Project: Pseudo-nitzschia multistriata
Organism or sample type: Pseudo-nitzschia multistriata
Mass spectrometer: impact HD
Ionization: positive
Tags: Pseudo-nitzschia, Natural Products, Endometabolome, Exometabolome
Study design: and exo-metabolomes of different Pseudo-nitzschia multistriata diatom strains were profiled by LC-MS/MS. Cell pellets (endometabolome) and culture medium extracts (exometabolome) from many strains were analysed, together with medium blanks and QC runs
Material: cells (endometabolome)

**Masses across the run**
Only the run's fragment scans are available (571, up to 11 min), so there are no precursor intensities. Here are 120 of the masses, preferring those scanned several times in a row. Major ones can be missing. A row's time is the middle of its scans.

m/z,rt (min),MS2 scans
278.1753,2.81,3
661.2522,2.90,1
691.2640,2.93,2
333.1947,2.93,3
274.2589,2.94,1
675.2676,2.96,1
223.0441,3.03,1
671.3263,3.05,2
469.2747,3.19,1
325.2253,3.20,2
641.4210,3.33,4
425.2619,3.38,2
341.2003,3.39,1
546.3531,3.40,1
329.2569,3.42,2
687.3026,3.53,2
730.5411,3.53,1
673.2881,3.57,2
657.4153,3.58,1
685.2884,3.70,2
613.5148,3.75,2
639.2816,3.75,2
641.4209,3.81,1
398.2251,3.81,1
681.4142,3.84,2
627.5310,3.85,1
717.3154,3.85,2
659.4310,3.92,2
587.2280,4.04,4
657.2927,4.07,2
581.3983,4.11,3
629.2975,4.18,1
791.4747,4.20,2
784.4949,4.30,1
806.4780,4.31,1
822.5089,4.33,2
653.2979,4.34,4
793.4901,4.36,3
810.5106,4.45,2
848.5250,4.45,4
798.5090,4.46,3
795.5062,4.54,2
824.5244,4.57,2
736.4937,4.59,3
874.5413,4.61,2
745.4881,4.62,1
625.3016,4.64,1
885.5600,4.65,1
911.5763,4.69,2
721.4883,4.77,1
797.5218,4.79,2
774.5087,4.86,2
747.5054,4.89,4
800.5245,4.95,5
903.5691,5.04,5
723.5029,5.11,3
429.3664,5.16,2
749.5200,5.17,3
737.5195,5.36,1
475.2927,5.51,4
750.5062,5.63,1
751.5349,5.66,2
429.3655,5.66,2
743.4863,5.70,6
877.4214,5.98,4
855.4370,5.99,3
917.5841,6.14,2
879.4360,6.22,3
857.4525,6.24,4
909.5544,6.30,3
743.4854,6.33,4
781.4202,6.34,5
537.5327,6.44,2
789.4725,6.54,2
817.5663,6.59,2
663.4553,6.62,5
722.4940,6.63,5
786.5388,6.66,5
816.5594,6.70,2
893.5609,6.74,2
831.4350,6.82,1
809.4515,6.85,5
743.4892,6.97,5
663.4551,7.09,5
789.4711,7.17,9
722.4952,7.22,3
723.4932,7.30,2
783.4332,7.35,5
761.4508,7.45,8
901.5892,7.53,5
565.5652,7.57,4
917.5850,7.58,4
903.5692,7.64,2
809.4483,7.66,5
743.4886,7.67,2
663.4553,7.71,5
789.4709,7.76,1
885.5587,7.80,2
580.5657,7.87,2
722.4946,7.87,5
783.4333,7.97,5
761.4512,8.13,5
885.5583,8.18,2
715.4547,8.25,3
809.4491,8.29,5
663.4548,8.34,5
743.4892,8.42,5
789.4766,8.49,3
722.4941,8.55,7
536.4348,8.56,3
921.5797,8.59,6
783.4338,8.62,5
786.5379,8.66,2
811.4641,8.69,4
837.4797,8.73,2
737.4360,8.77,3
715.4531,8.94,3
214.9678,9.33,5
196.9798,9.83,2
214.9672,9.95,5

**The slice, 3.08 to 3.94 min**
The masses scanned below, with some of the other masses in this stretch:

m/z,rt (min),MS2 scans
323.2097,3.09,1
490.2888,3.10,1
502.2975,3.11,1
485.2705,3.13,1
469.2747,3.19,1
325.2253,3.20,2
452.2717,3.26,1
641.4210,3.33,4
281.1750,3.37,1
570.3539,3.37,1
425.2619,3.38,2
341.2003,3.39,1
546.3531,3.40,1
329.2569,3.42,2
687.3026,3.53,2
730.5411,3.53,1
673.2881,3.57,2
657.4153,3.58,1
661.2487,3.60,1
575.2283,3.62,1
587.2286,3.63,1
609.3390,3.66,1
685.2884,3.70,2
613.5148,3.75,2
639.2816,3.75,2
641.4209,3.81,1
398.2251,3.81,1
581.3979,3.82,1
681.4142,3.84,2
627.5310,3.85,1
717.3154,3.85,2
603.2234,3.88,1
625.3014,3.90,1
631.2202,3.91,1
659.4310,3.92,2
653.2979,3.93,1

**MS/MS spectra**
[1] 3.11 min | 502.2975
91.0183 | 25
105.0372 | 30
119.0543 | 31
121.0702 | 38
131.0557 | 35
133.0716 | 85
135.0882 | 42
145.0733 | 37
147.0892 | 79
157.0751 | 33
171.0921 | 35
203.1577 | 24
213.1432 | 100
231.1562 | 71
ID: Small ions: 171.0921 C11H11N2+.

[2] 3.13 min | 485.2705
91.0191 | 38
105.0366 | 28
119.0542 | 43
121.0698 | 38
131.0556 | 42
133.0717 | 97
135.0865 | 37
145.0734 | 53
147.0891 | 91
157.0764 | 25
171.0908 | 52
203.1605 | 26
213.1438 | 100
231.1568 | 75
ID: Small ions: 157.0764 C10H9N2+.

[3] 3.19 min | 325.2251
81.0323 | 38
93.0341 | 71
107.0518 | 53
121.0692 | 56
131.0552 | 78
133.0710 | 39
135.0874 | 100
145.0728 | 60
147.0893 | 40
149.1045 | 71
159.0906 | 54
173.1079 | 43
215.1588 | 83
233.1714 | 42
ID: Small ions: 93.0341 C6H5O+.

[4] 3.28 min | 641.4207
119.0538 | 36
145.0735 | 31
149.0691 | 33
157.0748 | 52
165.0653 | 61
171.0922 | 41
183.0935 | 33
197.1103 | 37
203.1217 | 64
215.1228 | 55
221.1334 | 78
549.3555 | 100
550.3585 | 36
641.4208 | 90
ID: Small ions: 171.0922 C11H11N2+.

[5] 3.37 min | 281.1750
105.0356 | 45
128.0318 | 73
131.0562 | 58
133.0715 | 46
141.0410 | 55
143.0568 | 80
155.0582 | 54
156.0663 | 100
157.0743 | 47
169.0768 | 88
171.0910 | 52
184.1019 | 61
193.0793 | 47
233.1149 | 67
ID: No confident match or formula.

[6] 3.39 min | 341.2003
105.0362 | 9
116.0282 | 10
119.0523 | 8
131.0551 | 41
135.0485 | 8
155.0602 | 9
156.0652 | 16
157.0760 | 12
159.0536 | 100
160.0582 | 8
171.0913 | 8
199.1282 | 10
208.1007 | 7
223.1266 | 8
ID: Small ions: 171.0913 C11H11N2+, 157.0760 C10H9N2+.

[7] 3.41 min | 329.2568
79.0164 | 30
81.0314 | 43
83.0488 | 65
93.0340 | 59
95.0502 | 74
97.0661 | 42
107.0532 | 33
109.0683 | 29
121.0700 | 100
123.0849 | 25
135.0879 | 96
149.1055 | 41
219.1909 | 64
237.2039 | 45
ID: Small ions: 93.0340 C6H5O+, 83.0488 C5H7O+.

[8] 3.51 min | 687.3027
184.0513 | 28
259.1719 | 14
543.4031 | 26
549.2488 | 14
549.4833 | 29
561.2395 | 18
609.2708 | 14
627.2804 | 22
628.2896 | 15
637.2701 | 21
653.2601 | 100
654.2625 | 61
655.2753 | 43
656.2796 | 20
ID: Tentative composition C37H43N4O9+. This scan alone may not settle the call. Estimated probability 0.69.
Peaks:
184.0513 C10H6N3O+
561.2395 C35H33N2O5+
609.2708 C35H37N4O6+
627.2804 C35H39N4O7+
653.2601 C36H37N4O8+
655.2753 C36H39N4O8+

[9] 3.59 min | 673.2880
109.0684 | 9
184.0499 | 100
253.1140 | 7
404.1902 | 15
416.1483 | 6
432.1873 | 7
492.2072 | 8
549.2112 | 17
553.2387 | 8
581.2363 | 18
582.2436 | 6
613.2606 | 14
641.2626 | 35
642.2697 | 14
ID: Ion C36H41N4O9+, likely [M+H]+ of C36H40N4O9; structure open. Estimated probability 0.80.
Peaks:
184.0499 C10H6N3O+
253.1140 C7H17N4O6+
416.1483 C25H22NO5+
492.2072 C34H26N3O+
549.2112 C31H33O9+
581.2363 C30H35N3O9+•
582.2436 C30H36N3O9+
641.2626 C35H37N4O8+
642.2697 C35H38N4O8+•

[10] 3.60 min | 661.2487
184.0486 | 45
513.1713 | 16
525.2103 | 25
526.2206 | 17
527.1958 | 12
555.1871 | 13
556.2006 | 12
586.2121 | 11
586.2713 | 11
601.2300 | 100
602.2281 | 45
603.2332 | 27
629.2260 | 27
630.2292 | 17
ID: Tentative composition C31H42NaO14+. This scan alone may not settle the call. Estimated probability 0.82.
Peaks:
184.0486 C10H9NaO2+•
526.2206 C29H34O9+•
555.1871 C29H31O11+
601.2300 C31H37O12+
630.2292 C30H39NaO13+•

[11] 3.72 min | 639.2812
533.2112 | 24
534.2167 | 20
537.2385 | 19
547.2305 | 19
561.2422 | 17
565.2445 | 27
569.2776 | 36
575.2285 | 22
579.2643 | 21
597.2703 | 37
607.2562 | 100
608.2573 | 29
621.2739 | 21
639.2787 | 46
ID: Tentative composition C36H39N4O7+. This scan alone may not settle the call. Estimated probability 0.72.
Possible structures for C36H38N4O7 [M+H]+ (probability):
0.12 C=CC1=C(C)C(C=C2N=C(C3=c4[nH]c(=Cc5[nH]c(C=O)c(C)c5CC)c(C)c4C(=O)C3C(=O)OC)C(CCC(=O)OC)C2C)=NC1=O
0.04 C=Cc1c2[nH]c(c1CO)C=C1NC(=C3c4[nH]c(c(C)c4C(=O)C3C(=O)OC)C=c3[nH]c(c(C=O)c3CC)=C2)C(CCC(=O)OC)C1C
0.03 C=Cc1c2[nH]c(c1C)C=C1NC(=C3c4[nH]c(c(CO)c4C(=O)C3C(=O)OC)C=c3[nH]c(c(C=O)c3CC)=C2)C(CCC(=O)OC)C1C
0.81 none of these
Peaks:
534.2167 C33H30N2O5+•
537.2385 C33H33N2O5+
547.2305 C30H33N3O7+•
565.2445 C33H33N4O5+
575.2285 C34H31N4O5+
597.2703 C34H37N4O6+
607.2562 C35H35N4O6+
639.2787 C36H39N4O7+ precursor

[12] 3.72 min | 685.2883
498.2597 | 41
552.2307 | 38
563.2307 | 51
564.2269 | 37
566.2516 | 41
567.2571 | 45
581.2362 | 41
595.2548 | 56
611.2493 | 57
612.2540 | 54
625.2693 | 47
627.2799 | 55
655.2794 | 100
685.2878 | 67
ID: Ion C37H41N4O9+, likely [M+H]+ of C37H40N4O9; structure open. This scan alone may not settle the call. Estimated probability 0.73.
Peaks:
498.2597 C27H36N3O6+
564.2269 C34H32N2O6+•
581.2362 C30H35N3O9+•
595.2548 C34H35N4O6+
611.2493 C34H35N4O7+
627.2799 C35H39N4O7+
685.2878 C37H41N4O9+ precursor

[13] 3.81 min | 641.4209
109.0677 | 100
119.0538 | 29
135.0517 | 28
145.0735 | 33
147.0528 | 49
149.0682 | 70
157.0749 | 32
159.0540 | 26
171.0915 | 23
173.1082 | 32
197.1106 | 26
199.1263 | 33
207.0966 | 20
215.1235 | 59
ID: Small ions: 171.0915 C11H11N2+.

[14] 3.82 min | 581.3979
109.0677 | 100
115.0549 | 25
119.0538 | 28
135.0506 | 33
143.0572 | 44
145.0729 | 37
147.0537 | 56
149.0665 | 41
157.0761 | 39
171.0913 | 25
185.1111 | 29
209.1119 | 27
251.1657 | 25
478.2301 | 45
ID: Small ions: 171.0913 C11H11N2+, 157.0761 C10H9N2+.

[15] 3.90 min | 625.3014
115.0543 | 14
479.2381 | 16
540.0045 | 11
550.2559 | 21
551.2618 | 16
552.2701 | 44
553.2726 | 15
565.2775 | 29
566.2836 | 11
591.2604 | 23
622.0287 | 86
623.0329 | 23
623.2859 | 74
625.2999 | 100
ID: Tentative composition C36H41N4O6+. This scan alone may not settle the call.

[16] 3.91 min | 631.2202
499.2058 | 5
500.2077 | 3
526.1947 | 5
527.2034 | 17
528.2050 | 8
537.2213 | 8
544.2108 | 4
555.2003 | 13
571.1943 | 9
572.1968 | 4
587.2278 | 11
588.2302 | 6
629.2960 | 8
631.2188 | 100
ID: Ion C36H31N4O7+, likely [M+H]+ of C36H30N4O7; structure open.

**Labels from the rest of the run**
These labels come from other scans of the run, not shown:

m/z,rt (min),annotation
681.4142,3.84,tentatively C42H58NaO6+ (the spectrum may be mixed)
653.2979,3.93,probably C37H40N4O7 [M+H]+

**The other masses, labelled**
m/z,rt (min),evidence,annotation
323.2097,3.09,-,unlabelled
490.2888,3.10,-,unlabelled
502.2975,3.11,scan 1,unlabelled
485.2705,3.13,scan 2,unlabelled
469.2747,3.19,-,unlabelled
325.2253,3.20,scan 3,unlabelled
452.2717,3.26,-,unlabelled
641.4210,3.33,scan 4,unlabelled
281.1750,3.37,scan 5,unlabelled
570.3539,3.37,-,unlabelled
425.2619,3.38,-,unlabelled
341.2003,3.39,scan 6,unlabelled
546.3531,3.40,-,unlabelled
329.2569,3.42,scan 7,unlabelled
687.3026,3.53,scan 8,tentatively C37H43N4O9+
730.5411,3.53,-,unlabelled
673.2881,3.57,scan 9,probably C36H40N4O9 [M+H]+
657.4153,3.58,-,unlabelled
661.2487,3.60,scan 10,tentatively C31H42NaO14+
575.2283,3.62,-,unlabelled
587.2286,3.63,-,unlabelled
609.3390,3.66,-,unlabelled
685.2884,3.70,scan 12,probably C37H40N4O9 [M+H]+
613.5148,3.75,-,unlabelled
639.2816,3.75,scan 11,tentatively C36H39N4O7+
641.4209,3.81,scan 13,unlabelled
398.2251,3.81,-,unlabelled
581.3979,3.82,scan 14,unlabelled
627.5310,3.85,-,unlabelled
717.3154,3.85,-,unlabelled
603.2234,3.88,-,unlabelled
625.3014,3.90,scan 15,tentatively C36H41N4O6+
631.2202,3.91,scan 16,probably C36H30N4O7 [M+H]+
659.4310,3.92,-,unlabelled